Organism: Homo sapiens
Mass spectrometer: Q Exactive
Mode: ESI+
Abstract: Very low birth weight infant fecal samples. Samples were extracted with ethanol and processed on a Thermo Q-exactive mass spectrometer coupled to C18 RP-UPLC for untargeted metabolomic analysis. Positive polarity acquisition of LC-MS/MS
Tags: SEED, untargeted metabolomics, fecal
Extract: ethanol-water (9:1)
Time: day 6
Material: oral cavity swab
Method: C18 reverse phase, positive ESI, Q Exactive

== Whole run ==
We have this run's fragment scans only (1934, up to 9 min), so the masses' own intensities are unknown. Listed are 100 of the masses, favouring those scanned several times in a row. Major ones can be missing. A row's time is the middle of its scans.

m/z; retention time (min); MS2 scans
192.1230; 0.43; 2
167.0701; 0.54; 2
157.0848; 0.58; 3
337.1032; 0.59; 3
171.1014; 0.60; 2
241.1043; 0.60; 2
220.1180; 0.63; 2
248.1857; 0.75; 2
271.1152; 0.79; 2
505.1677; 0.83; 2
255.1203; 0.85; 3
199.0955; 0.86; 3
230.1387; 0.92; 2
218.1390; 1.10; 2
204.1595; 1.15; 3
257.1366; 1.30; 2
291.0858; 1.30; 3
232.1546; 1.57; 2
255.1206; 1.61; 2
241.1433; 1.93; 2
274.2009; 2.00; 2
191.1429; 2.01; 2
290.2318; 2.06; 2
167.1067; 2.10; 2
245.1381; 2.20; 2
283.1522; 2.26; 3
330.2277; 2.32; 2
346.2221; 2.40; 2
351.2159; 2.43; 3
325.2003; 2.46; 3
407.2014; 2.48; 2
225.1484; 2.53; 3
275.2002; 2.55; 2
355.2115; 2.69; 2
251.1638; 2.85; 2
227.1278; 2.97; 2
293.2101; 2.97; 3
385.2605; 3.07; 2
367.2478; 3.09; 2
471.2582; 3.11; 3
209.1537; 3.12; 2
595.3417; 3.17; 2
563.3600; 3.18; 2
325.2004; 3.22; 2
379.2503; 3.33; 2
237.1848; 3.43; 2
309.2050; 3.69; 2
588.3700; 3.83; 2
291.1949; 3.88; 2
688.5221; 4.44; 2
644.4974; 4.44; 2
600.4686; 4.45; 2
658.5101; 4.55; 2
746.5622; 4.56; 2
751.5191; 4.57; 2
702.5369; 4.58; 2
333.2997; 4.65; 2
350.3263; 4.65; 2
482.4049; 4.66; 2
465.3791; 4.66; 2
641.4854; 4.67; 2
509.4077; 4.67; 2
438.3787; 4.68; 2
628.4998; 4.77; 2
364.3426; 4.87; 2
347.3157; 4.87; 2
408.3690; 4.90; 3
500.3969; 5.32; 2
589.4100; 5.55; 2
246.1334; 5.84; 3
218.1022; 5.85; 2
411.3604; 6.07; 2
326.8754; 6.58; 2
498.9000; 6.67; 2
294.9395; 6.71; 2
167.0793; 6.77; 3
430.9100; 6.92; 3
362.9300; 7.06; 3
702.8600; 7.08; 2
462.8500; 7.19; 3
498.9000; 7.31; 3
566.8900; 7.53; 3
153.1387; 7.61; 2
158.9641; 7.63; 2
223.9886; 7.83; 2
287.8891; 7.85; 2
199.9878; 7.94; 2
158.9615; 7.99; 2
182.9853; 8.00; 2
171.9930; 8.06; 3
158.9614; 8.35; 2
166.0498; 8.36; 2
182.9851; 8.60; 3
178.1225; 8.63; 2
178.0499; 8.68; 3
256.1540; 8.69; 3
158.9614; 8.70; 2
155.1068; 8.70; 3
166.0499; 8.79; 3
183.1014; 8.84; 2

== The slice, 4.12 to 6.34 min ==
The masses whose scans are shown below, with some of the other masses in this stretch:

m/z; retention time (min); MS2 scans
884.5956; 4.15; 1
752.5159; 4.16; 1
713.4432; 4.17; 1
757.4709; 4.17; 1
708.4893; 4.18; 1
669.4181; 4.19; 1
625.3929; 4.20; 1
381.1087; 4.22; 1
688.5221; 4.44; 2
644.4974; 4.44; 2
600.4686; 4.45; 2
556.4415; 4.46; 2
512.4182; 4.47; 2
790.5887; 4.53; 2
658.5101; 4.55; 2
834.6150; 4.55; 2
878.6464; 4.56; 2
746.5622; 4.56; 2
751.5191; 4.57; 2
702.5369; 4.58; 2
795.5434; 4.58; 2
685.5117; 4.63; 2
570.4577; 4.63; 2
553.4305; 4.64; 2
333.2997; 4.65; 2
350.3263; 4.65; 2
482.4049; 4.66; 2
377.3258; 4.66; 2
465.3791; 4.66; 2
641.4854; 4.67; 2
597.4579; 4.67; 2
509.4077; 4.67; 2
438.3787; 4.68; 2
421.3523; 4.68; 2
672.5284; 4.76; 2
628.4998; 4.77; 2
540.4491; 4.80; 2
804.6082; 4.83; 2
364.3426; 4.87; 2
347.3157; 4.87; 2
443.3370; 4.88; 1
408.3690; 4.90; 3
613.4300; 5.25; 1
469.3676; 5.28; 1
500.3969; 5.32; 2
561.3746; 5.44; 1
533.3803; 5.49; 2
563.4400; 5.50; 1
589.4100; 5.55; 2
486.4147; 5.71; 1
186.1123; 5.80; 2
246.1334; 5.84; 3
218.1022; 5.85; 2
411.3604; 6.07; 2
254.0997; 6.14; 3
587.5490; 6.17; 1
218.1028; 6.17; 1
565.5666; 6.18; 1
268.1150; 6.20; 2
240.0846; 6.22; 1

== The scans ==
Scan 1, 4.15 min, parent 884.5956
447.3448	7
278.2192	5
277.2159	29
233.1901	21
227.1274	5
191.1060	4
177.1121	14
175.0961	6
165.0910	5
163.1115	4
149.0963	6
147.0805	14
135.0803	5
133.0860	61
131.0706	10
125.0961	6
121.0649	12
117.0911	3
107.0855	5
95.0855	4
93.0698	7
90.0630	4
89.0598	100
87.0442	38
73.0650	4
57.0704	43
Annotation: Tentatively CC(C)(C)CC(C)(C)c1ccc(OCCOCCOCCOCCOCCOCCOCCOCCOCCOCCOCCOCCOCCOCCOCCO)cc1 (C44H82O16, [M+NH4]+). Confidence 0.63. Likely class: Benzene and substituted derivatives.
Candidates for C44H82O16 [M+NH4]+, with the chance of each:
- CC(C)(C)CC(C)(C)c1ccc(OCCOCCOCCOCCOCCOCCOCCOCCOCCOCCOCCOCCOCCOCCOCCO)cc1, p=63%
- not listed, p=37%
Annotated peaks:
- 57.0704 C4H9+
- 73.0650 C4H9O+
- 87.0442 C4H7O2+
- 89.0598 C4H9O2+
- 93.0698 C7H9+
- 107.0855 C8H11+
- 121.0649 C8H9O+
- 131.0706 C6H11O3+
- 147.0805 C10H11O+
- 149.0963 C10H13O+
- 163.1115 C11H15O+
- 165.0910 C10H13O2+
- 175.0961 C8H15O4+
- 177.1121 C8H17O4+
- 191.1060 C12H15O2+
- 227.1274 C12H19O4+
- 233.1901 C16H25O+
- 277.2159 C18H29O2+
- 447.3448 C28H47O4+

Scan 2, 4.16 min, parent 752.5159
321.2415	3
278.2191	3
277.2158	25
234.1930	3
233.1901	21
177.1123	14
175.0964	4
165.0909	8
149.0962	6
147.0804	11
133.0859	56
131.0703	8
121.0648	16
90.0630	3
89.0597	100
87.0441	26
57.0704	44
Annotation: [M+NH4]+ of C38H70O13, probably CC(C)(C)CC(C)(C)c1ccc(OCCOCCOCCOCCOCCOCCOCCOCCOCCOCCOCCOCCO)cc1. Confidence 0.75.
Candidates for C38H70O13 [M+NH4]+, with the chance of each:
- CC(C)(C)CC(C)(C)c1ccc(OCCOCCOCCOCCOCCOCCOCCOCCOCCOCCOCCOCCO)cc1, p=75%
- CCCCCCCCc1ccc(OCCOCCOCCOCCOCCOCCOCCOCCOCCOCCOCCOCCO)cc1, p=4%
- not listed, p=21%
Annotated peaks:
- 57.0704 C4H9+ (*C(C)(C)C)
- 87.0441 C4H7O2+
- 89.0597 C4H9O2+ (*CCOCCO)
- 121.0648 C8H9O+
- 131.0703 C6H11O3+
- 147.0804 C10H11O+
- 149.0962 C10H13O+
- 165.0909 C10H13O2+
- 175.0964 C8H15O4+
- 177.1123 C8H17O4+ (*CCOCCOCCOCCO)
- 233.1901 C16H25O+ (*CCOc1ccc(C(C)(C)CC(C)(C)C)cc1)
- 277.2158 C18H29O2+ (*CCOCCOc1ccc(C(C)(C)CC(C)(C)C)cc1)

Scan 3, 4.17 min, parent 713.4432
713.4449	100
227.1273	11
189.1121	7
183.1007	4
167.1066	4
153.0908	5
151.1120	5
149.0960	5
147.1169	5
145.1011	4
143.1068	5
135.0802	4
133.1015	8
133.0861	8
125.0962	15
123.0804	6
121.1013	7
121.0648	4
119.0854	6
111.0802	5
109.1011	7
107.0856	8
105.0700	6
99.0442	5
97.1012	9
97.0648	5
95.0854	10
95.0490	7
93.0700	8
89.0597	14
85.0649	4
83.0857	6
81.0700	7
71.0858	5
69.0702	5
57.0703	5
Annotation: Tentative composition C36H66NaO12+. This ion alone may not settle the call. Confidence 0.73.
Annotated peaks:
- 57.0703 C4H9+
- 69.0702 C5H9+
- 71.0858 C5H11+
- 81.0700 C6H9+
- 83.0857 C6H11+
- 85.0649 C5H9O+
- 89.0597 C4H9O2+
- 93.0700 C7H9+
- 95.0490 C6H7O+
- 95.0854 C7H11+
- 97.0648 C6H9O+
- 97.1012 C7H13+
- 99.0442 C5H7O2+
- 105.0700 C8H9+
- 107.0856 C8H11+
- 109.1011 C8H13+
- 111.0802 C7H11O+
- 119.0854 C9H11+
- 121.0648 C8H9O+
- 143.1068 C8H15O2+
- 145.1011 C11H13+
- 147.1169 C11H15+
- 149.0960 C10H13O+
- 151.1120 C10H15O+
- 153.0908 C9H13O2+
- 167.1066 C10H15O2+
- 183.1007 C10H15O3+
- 189.1121 C9H17O4+
- 227.1273 C12H19O4+
- 713.4449 precursor

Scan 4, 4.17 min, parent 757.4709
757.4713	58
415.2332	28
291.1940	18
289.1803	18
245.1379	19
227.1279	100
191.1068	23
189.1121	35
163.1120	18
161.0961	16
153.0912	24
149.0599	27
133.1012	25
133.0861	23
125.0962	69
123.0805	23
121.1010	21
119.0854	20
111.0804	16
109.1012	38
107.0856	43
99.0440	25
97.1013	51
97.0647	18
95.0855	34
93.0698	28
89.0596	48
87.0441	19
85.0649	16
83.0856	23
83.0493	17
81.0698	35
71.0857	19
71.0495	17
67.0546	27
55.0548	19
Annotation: Appears at about the same time as scan 2, and the two masses fit one molecule, C38H70O13, as [M+NH4]+ there and [M+Na]+ here. Tentatively CC(C)(C)CC(C)(C)c1ccc(OCCOCCOCCOCCOCCOCCOCCOCCOCCOCCOCCOCCO)cc1 (C38H70O13, [M+Na]+). This ion alone may not settle the call. Confidence 0.70.
Annotated peaks:
- 55.0548 C4H7+
- 67.0546 C5H7+
- 71.0495 C4H7O+
- 71.0857 C5H11+
- 81.0698 C6H9+
- 83.0493 C5H7O+
- 83.0856 C6H11+
- 85.0649 C5H9O+
- 87.0441 C4H7O2+
- 89.0596 C4H9O2+
- 93.0698 C7H9+
- 95.0855 C7H11+
- 97.0647 C6H9O+
- 97.1013 C7H13+
- 99.0440 C5H7O2+
- 107.0856 C8H11+
- 109.1012 C8H13+
- 111.0804 C7H11O+
- 119.0854 C9H11+
- 149.0599 C9H9O2+
- 153.0912 C9H13O2+
- 161.0961 C11H13O+
- 163.1120 C11H15O+
- 189.1121 C9H17O4+
- 191.1068 C12H15O2+
- 227.1279 C12H19O4+
- 245.1379 C12H21O5+
- 289.1803 C18H25O3+
- 415.2332 C21H35O8+
- 757.4713 precursor

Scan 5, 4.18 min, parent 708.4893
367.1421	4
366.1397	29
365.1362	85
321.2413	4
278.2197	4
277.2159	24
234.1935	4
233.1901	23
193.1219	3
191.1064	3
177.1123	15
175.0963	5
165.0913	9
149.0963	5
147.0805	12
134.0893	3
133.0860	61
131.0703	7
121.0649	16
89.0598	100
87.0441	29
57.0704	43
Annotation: Composition C36H70NO12+; not identified further. Confidence 0.97.
Annotated peaks:
- 57.0704 C4H9+
- 87.0441 C4H7O2+
- 89.0598 C4H9O2+
- 121.0649 C8H9O+
- 131.0703 C6H11O3+
- 147.0805 C10H11O+
- 149.0963 C10H13O+
- 165.0913 C10H13O2+
- 175.0963 C8H15O4+
- 177.1123 C8H17O4+
- 233.1901 C16H25O+
- 277.2159 C18H29O2+
- 321.2413 C20H33O3+

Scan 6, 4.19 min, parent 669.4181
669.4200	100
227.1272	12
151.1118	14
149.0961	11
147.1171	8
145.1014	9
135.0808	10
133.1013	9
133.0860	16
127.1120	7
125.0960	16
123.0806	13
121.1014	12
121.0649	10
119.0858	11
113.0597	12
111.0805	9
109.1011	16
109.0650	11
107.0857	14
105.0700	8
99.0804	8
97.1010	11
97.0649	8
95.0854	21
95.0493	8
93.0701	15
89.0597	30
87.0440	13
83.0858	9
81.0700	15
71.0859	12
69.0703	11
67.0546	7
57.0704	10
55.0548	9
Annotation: Ion C34H62NaO11+, likely [M+Na]+ of C34H62O11; structure open. This ion alone may not settle the call. Confidence 0.92.
Annotated peaks:
- 55.0548 C4H7+
- 57.0704 C4H9+
- 67.0546 C5H7+
- 69.0703 C5H9+
- 71.0859 C5H11+
- 81.0700 C6H9+
- 83.0858 C6H11+
- 87.0440 C4H7O2+
- 89.0597 C4H9O2+
- 93.0701 C7H9+
- 95.0493 C6H7O+
- 95.0854 C7H11+
- 97.0649 C6H9O+
- 97.1010 C7H13+
- 99.0804 C6H11O+
- 105.0700 C8H9+
- 107.0857 C8H11+
- 109.0650 C7H9O+
- 109.1011 C8H13+
- 111.0805 C7H11O+
- 113.0597 C6H9O2+
- 119.0858 C9H11+
- 121.0649 C8H9O+
- 127.1120 C8H15O+
- 145.1014 C11H13+
- 147.1171 C11H15+
- 149.0961 C10H13O+
- 151.1118 C10H15O+
- 227.1272 C12H19O4+
- 669.4200 precursor

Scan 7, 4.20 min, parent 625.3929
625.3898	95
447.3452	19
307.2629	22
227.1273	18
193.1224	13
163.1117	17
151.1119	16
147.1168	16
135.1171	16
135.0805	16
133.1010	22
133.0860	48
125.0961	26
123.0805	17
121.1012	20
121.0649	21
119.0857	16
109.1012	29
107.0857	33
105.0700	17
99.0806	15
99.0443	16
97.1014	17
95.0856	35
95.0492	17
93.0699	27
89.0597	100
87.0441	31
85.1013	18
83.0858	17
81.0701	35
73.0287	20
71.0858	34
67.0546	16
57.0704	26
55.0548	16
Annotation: Ion C32H58NaO10+, likely [M+Na]+ of C32H58O10; structure open. This ion alone may not settle the call. Confidence 0.93.
Annotated peaks:
- 55.0548 C4H7+
- 57.0704 C4H9+
- 67.0546 C5H7+
- 71.0858 C5H11+
- 73.0287 C3H5O2+
- 81.0701 C6H9+
- 83.0858 C6H11+
- 85.1013 C6H13+
- 87.0441 C4H7O2+
- 89.0597 C4H9O2+
- 93.0699 C7H9+
- 95.0492 C6H7O+
- 95.0856 C7H11+
- 97.1014 C7H13+
- 99.0443 C5H7O2+
- 99.0806 C6H11O+
- 105.0700 C8H9+
- 107.0857 C8H11+
- 109.1012 C8H13+
- 119.0857 C9H11+
- 121.0649 C8H9O+
- 135.1171 C10H15+
- 147.1168 C11H15+
- 151.1119 C10H15O+
- 163.1117 C11H15O+
- 193.1224 C12H17O2+
- 227.1273 C12H19O4+
- 307.2629 C20H35O2+
- 625.3898 precursor

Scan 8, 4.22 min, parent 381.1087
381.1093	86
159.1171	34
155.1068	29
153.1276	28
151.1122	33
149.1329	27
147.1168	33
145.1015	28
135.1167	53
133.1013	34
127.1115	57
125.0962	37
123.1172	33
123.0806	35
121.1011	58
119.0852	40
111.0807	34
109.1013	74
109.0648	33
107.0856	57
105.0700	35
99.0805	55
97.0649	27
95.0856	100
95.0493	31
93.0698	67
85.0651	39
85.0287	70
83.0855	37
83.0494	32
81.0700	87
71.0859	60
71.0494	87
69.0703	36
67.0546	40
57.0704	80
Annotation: Formula C20H22O5 ([M+K]+), rings plus double bonds: 10. No structure assigned.
Annotated peaks:
- 57.0704 C4H9+
- 67.0546 C5H7+
- 69.0703 C5H9+
- 71.0494 C4H7O+
- 71.0859 C5H11+
- 81.0700 C6H9+
- 83.0494 C5H7O+
- 83.0855 C6H11+
- 85.0287 C4H5O2+
- 85.0651 C5H9O+
- 93.0698 C7H9+
- 95.0493 C6H7O+
- 95.0856 C7H11+
- 97.0649 C6H9O+
- 99.0805 C6H11O+
- 105.0700 C8H9+
- 107.0856 C8H11+
- 109.0648 C7H9O+
- 109.1013 C8H13+
- 111.0807 C7H11O+
- 119.0852 C9H11+
- 123.1172 C9H15+
- 127.1115 C8H15O+
- 135.1167 C10H15+
- 145.1015 C11H13+
- 147.1168 C11H15+
- 149.1329 C11H17+
- 151.1122 C10H15O+
- 153.1276 C10H17O+
- 155.1068 C9H15O2+
- 159.1171 C12H15+
- 381.1093 precursor

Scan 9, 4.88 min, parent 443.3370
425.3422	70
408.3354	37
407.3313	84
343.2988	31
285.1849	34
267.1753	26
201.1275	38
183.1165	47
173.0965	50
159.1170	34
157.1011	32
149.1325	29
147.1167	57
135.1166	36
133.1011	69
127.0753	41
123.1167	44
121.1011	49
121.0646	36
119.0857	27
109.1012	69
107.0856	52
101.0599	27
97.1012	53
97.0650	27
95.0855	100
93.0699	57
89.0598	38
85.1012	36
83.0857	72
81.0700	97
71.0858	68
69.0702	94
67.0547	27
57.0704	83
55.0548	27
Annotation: Formula C25H46O6 ([M+H]+), rings plus double bonds: 3. No structure assigned.
Annotated peaks:
- 55.0548 C4H7+
- 57.0704 C4H9+
- 67.0547 C5H7+
- 69.0702 C5H9+
- 71.0858 C5H11+
- 81.0700 C6H9+
- 83.0857 C6H11+
- 85.1012 C6H13+
- 93.0699 C7H9+
- 95.0855 C7H11+
- 97.0650 C6H9O+
- 97.1012 C7H13+
- 101.0599 C5H9O2+
- 107.0856 C8H11+
- 109.1012 C8H13+
- 119.0857 C9H11+
- 121.0646 C8H9O+
- 123.1167 C9H15+
- 127.0753 C7H11O2+
- 135.1166 C10H15+
- 147.1167 C11H15+
- 149.1325 C11H17+
- 157.1011 C12H13+
- 159.1170 C12H15+
- 173.0965 C12H13O+
- 183.1165 C14H15+
- 201.1275 C14H17O+
- 343.2988 C24H39O+

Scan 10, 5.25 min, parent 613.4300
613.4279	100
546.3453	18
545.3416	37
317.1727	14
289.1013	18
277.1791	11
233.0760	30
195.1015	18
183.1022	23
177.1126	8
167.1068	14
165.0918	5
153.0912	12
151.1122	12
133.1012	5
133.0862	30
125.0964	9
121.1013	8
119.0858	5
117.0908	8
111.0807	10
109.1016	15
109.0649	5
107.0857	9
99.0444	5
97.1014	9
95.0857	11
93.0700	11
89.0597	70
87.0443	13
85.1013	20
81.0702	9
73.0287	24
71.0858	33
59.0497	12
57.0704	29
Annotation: Ion C32H62NaO9+, likely [M+Na]+ of C32H62O9; structure open. Confidence 0.92. Likely class: Fatty Acyls. This ion alone may not settle the call.
Annotated peaks:
- 57.0704 C4H9+
- 59.0497 C3H7O+
- 71.0858 C5H11+
- 73.0287 C3H5O2+
- 81.0702 C6H9+
- 85.1013 C6H13+
- 87.0443 C4H7O2+
- 93.0700 C7H9+
- 95.0857 C7H11+
- 97.1014 C7H13+
- 99.0444 C5H7O2+
- 107.0857 C8H11+
- 109.0649 C7H9O+
- 109.1016 C8H13+
- 111.0807 C7H11O+
- 117.0908 C6H13O2+
- 119.0858 C9H11+
- 151.1122 C10H15O+
- 153.0912 C9H13O2+
- 165.0918 C10H13O2+
- 167.1068 C10H15O2+
- 183.1022 C10H15O3+
- 195.1015 C11H15O3+
- 277.1791 C17H25O3+
- 613.4279 precursor

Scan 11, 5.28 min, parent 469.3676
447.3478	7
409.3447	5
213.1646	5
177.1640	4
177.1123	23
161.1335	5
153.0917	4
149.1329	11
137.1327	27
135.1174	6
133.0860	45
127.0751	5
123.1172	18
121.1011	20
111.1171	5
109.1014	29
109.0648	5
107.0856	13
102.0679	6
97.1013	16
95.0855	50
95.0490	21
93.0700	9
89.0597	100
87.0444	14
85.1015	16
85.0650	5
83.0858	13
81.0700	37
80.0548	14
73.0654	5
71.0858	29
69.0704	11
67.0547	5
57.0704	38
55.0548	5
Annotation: Composition C31H49O3+; not identified further. This ion alone may not settle the call. Confidence 0.96.
Annotated peaks:
- 55.0548 C4H7+
- 57.0704 C4H9+
- 67.0547 C5H7+
- 69.0704 C5H9+
- 71.0858 C5H11+
- 73.0654 C4H9O+
- 81.0700 C6H9+
- 83.0858 C6H11+
- 85.0650 C5H9O+
- 85.1015 C6H13+
- 87.0444 C4H7O2+
- 93.0700 C7H9+
- 95.0490 C6H7O+
- 95.0855 C7H11+
- 97.1013 C7H13+
- 107.0856 C8H11+
- 109.0648 C7H9O+
- 109.1014 C8H13+
- 111.1171 C8H15+
- 123.1172 C9H15+
- 127.0751 C7H11O2+
- 135.1174 C10H15+
- 137.1327 C10H17+
- 149.1329 C11H17+
- 153.0917 C9H13O2+
- 177.1640 C13H21+
- 213.1646 C16H21+
- 409.3447 C29H45O+ (loss of C2H4O2)

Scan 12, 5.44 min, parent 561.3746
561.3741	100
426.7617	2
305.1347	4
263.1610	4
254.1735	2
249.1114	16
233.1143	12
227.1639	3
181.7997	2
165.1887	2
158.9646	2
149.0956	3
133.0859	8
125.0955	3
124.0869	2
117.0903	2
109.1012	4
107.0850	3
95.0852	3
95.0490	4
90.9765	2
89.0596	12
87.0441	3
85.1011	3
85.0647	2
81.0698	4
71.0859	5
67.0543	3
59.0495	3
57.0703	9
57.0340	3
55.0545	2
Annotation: Ion C31H54NaO7+, likely [M+Na]+ of C31H54O7; structure open. This ion alone may not settle the call. Confidence 0.92.
Annotated peaks:
- 55.0545 C4H7+
- 57.0340 C3H5O+
- 57.0703 C4H9+
- 59.0495 C3H7O+
- 67.0543 C5H7+
- 71.0859 C5H11+
- 81.0698 C6H9+
- 85.0647 C5H9O+
- 85.1011 C6H13+
- 87.0441 C4H7O2+
- 95.0490 C6H7O+
- 95.0852 C7H11+
- 107.0850 C8H11+
- 109.1012 C8H13+
- 117.0903 C6H13O2+
- 149.0956 C10H13O+
- 227.1639 C13H23O3+
- 233.1143 C12H18NaO3+
- 249.1114 C14H17O4+
- 263.1610 C14H24NaO3+
- 305.1347 C15H22NaO5+
- 561.3741 precursor

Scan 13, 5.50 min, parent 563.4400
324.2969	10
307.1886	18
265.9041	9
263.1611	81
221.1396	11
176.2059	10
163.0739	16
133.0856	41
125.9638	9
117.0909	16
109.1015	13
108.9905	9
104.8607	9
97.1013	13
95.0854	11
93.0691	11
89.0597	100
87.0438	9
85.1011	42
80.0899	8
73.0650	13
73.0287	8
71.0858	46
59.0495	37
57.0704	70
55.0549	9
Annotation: Low-mass fragments fit 109.1015 C8H13+, 97.1013 C7H13+, 95.0854 C7H11+, 93.0691 C7H9+, 89.0597 C4H9O2+, 87.0438 C4H7O2+, 85.1011 C6H13+, 73.0650 C4H9O+, 73.0287 C3H5O2+, 71.0858 C5H11+, 59.0495 C3H7O+, 57.0704 C4H9+, 55.0549 C4H7+.

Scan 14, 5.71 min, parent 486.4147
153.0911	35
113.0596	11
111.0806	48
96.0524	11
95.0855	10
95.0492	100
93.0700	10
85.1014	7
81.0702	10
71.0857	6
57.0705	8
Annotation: The ion is best explained as C28H56NO5+.
Annotated peaks:
- 57.0705 C4H9+
- 71.0857 C5H11+
- 81.0702 C6H9+
- 85.1014 C6H13+
- 93.0700 C7H9+
- 95.0492 C6H7O+
- 95.0855 C7H11+
- 111.0806 C7H11O+
- 113.0596 C6H9O2+
- 153.0911 C9H13O2+

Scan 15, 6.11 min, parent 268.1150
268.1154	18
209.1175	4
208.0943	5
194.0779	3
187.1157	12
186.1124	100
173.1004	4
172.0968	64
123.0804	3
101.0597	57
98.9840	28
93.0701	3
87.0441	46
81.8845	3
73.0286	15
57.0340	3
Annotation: Ion C11H19NNaO5+, likely [M+Na]+ of C11H19NO5; structure open. This ion alone may not settle the call. Confidence 0.83.
Annotated peaks:
- 73.0286 C3H5O2+
- 87.0441 C4H7O2+
- 101.0597 C5H9O2+
- 172.0968 C8H14NO3+ (loss of C3H5NaO2)
- 186.1124 C9H16NO3+ (loss of C2H3NaO2)
- 208.0943 C9H15NNaO3+ (loss of C2H4O2)
- 268.1154 precursor

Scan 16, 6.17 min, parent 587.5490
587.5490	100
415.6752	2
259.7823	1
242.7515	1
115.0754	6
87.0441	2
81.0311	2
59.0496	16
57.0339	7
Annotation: [M+Na]+ of C36H72N2O2; probably N-[2-(hexadecanoylamino)ethyl]octadecanamide, CCCCCCCCCCCCCCCCCC(=O)NCCNC(=O)CCCCCCCCCCCCCCC or a near isomer. This ion alone may not settle the call. Confidence 0.72.
Annotated peaks:
- 57.0339 C3H5O+
- 59.0496 C3H7O+
- 81.0311 C3H6NaO+
- 87.0441 C4H7O2+
- 115.0754 C6H11O2+
- 587.5490 precursor

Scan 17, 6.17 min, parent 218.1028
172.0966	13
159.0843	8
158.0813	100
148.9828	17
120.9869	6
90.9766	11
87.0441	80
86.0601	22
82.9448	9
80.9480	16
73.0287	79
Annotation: Ion C9H16NO5+, likely [M+H]+ of C9H15NO5; structure open. Confidence 0.82.
Candidates for C9H15NO5 [M+H]+, with the chance of each:
- 2-[2-acetyloxyethyl(formyl)amino]ethyl acetate, CC(=O)OCCN(C=O)CCOC(C)=O, p=11%
- not listed, p=89%
Annotated peaks:
- 73.0287 C3H5O2+
- 86.0601 C4H8NO+
- 87.0441 C4H7O2+
- 158.0813 C7H12NO3+ (loss of C2H4O2)
- 172.0966 C8H14NO3+ (loss of CH2O2)

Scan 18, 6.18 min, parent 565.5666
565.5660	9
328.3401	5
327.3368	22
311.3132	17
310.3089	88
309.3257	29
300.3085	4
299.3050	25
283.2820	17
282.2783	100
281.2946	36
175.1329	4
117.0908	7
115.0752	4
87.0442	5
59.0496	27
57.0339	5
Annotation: Appears at about the same time as scan 16, and together they fit one molecule, C36H72N2O2, as [M+Na]+ there and [M+H]+ here. [M+H]+ of C36H72N2O2; probably N-[2-(hexadecanoylamino)ethyl]octadecanamide, CCCCCCCCCCCCCCCCCC(=O)NCCNC(=O)CCCCCCCCCCCCCCC or a near isomer. Confidence 0.73. Likely class: Fatty Acyls.
Annotated peaks:
- 57.0339 C3H5O+
- 59.0496 C3H7O+
- 87.0442 C4H7O2+
- 115.0752 C6H11O2+
- 117.0908 C6H13O2+
- 281.2946 C18H37N2+
- 282.2783 C18H36NO+
- 299.3050 C18H39N2O+
- 309.3257 C20H41N2+
- 310.3089 C20H40NO+
- 327.3368 C20H43N2O+
- 565.5660 precursor

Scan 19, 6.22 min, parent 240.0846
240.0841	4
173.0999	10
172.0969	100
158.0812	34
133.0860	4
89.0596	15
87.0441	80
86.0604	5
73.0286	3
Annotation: Ion C9H15NNaO5+, likely [M+Na]+ of C9H15NO5; structure open. This ion alone may not settle the call. Confidence 0.76.
Annotated peaks:
- 86.0604 C4H8NO+
- 87.0441 C4H7O2+
- 89.0596 C4H9O2+
- 158.0812 C7H12NO3+ (loss of C2H3NaO2)
- 172.0969 C8H14NO3+ (loss of CHNaO2)
- 240.0841 precursor

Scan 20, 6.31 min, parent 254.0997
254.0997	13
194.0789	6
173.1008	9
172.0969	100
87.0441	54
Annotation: Tentatively 2-[acetyl(2-acetyloxyethyl)amino]ethyl acetate, CC(=O)OCCN(CCOC(C)=O)C(C)=O (C10H17NO5, [M+Na]+). Confidence 0.65. Likely class: Carboxylic acids and derivatives.
Candidates for C10H17NO5 [M+Na]+, with the chance of each:
- 2-[acetyl(2-acetyloxyethyl)amino]ethyl acetate, CC(=O)OCCN(CCOC(C)=O)C(C)=O, p=65%
- not listed, p=35%
Annotated peaks:
- 87.0441 C4H7O2+
- 172.0969 C8H14NO3+ (loss of C2H3NaO2)
- 194.0789 C8H13NNaO3+ (loss of C2H4O2)
- 254.0997 precursor

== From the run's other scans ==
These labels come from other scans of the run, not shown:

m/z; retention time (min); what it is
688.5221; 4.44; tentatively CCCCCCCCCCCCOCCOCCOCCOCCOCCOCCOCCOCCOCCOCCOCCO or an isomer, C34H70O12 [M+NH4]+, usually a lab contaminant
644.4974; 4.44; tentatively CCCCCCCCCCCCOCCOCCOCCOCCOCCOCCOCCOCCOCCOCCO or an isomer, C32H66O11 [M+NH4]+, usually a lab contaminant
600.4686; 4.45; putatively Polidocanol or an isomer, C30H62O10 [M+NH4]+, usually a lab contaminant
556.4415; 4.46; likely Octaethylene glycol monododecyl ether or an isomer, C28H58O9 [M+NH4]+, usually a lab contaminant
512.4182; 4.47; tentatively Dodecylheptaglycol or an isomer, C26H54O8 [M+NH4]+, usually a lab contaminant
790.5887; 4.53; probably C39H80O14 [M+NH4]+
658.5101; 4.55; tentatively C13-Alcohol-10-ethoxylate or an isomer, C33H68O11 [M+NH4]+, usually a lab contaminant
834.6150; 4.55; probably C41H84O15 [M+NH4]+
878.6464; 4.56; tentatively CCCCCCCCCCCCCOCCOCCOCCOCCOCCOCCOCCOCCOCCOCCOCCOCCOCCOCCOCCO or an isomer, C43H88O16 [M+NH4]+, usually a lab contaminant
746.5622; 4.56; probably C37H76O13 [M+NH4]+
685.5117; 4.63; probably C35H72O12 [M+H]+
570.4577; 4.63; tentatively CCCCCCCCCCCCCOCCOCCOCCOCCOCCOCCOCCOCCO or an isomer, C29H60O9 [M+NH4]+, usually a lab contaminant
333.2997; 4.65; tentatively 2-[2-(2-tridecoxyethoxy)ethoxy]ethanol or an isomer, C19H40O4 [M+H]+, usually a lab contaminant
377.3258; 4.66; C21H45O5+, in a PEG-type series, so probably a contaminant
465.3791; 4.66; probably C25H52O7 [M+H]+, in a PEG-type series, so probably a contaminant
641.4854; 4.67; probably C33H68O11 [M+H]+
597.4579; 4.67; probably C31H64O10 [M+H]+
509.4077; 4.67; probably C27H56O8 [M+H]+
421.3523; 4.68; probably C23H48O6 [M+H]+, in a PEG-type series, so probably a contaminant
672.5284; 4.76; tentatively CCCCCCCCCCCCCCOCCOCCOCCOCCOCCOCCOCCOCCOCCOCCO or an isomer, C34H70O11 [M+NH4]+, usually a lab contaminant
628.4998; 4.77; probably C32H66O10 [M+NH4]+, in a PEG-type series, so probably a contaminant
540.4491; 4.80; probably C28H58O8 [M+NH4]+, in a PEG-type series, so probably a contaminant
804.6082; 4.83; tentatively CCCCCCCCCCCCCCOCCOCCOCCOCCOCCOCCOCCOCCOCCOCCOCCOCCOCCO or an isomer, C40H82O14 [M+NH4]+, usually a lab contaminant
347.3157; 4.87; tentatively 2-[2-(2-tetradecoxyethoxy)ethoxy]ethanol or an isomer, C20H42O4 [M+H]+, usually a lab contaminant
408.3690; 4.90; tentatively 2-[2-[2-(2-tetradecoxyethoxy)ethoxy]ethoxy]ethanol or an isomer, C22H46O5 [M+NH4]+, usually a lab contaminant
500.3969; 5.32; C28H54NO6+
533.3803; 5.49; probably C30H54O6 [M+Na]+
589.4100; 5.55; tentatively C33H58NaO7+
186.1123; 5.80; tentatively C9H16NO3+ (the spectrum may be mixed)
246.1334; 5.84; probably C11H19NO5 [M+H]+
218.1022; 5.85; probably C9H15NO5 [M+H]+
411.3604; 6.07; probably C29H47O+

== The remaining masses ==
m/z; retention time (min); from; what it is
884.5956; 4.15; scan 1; tentatively CC(C)(C)CC(C)(C)c1ccc(OCCOCCOCCOCCOCCOCCOCCOCCOCCOCCOCCOCCOCCOCCOCCO)cc1, C44H82O16 [M+NH4]+, usually a lab contaminant
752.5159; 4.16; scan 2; likely CC(C)(C)CC(C)(C)c1ccc(OCCOCCOCCOCCOCCOCCOCCOCCOCCOCCOCCOCCO)cc1, C38H70O13 [M+NH4]+, usually a lab contaminant
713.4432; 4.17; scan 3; tentatively C36H66NaO12+, in a PEG-type series, so probably a contaminant
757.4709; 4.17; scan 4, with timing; probably [M+Na]+ of the molecule that gives 752.5159 (C38H70O13), usually a lab contaminant
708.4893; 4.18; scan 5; C36H70NO12+
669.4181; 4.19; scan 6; probably C34H62O11 [M+Na]+, in a PEG-type series, so probably a contaminant
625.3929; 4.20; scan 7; probably C32H58O10 [M+Na]+, in a PEG-type series, so probably a contaminant
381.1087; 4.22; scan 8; probably C20H22O5 [M+K]+
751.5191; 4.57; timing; probably [M+Na]+ of the molecule that gives 746.5622 (C37H76O13)
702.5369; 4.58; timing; probably [M+NH4]+ of the molecule that gives 685.5117 (C35H72O12)
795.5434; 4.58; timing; probably [M+Na]+ of the molecule that gives 790.5887 (C39H80O14)
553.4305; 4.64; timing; probably [M+H]+ of the molecule that gives 570.4577 (tentatively CCCCCCCCCCCCCOCCOCCOCCOCCOCCOCCOCCOCCO or an isomer), usually a lab contaminant
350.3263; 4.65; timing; probably [M+NH4]+ of the molecule that gives 333.2997 (tentatively 2-[2-(2-tridecoxyethoxy)ethoxy]ethanol or an isomer), usually a lab contaminant
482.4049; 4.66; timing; probably [M+NH4]+ of the molecule that gives 465.3791 (C25H52O7), in a PEG-type series, so probably a contaminant
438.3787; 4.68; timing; probably [M+NH4]+ of the molecule that gives 421.3523 (C23H48O6), in a PEG-type series, so probably a contaminant
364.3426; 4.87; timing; probably [M+NH4]+ of the molecule that gives 347.3157 (tentatively 2-[2-(2-tetradecoxyethoxy)ethoxy]ethanol or an isomer), usually a lab contaminant
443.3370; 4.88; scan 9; probably C25H46O6 [M+H]+
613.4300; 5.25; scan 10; probably C32H62O9 [M+Na]+
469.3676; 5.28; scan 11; probably C31H49O3+
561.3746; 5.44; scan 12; probably C31H54O7 [M+Na]+
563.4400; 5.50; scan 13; unlabelled
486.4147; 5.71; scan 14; C28H56NO5+
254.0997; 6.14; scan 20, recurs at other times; tentatively 2-[acetyl(2-acetyloxyethyl)amino]ethyl acetate, C10H17NO5 [M+Na]+, usually a lab contaminant (perhaps background, or a peak's tail)
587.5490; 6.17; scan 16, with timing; probably [M+Na]+ of the molecule that gives 565.5666 (likely N-[2-(hexadecanoylamino)ethyl]octadecanamide or an isomer), usually a lab contaminant
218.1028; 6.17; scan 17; probably C9H15NO5 [M+H]+
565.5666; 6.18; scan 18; likely N-[2-(hexadecanoylamino)ethyl]octadecanamide or an isomer, C36H72N2O2 [M+H]+, usually a lab contaminant
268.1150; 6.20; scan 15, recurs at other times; probably C11H19NO5 [M+Na]+ (perhaps background, or a peak's tail)
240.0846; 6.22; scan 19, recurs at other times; probably C9H15NO5 [M+Na]+ (perhaps background, or a peak's tail)

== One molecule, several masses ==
- At 4.16 min, 2 masses probably come from one molecule, likely CC(C)(C)CC(C)(C)c1ccc(OCCOCCOCCOCCOCCOCCOCCOCCOCCOCCOCCOCCO)cc1 (C38H70O13), usually a lab contaminant: 752.5159 [M+NH4]+ and 757.4709 [M+Na]+.
- At 4.53 min, 2 masses probably come from one molecule, C39H80O14: 790.5887 [M+NH4]+ and 795.5434 [M+Na]+.
- At 4.56 min, 2 masses probably come from one molecule, C37H76O13: 746.5622 [M+NH4]+ and 751.5191 [M+Na]+.
- At 4.63 min, 2 masses probably come from one molecule, C35H72O12: 685.5117 [M+H]+ and 702.5369 [M+NH4]+.
- At 4.63 min, 2 masses probably come from one molecule, tentatively CCCCCCCCCCCCCOCCOCCOCCOCCOCCOCCOCCOCCO or an isomer (C29H60O9), usually a lab contaminant: 570.4577 [M+NH4]+ and 553.4305 [M+H]+.
- At 4.65 min, 2 masses probably come from one molecule, tentatively 2-[2-(2-tridecoxyethoxy)ethoxy]ethanol or an isomer (C19H40O4), usually a lab contaminant: 333.2997 [M+H]+ and 350.3263 [M+NH4]+.
- At 4.66 min, 2 masses probably come from one molecule, C25H52O7, in a PEG-type series, so probably a contaminant: 465.3791 [M+H]+ and 482.4049 [M+NH4]+.
- At 4.68 min, 2 masses probably come from one molecule, C23H48O6, in a PEG-type series, so probably a contaminant: 421.3523 [M+H]+ and 438.3787 [M+NH4]+.
- At 4.87 min, 2 masses probably come from one molecule, tentatively 2-[2-(2-tetradecoxyethoxy)ethoxy]ethanol or an isomer (C20H42O4), usually a lab contaminant: 347.3157 [M+H]+ and 364.3426 [M+NH4]+.
- At 6.18 min, 2 masses probably come from one molecule, likely N-[2-(hexadecanoylamino)ethyl]octadecanamide or an isomer (C36H72N2O2), usually a lab contaminant: 565.5666 [M+H]+ and 587.5490 [M+Na]+.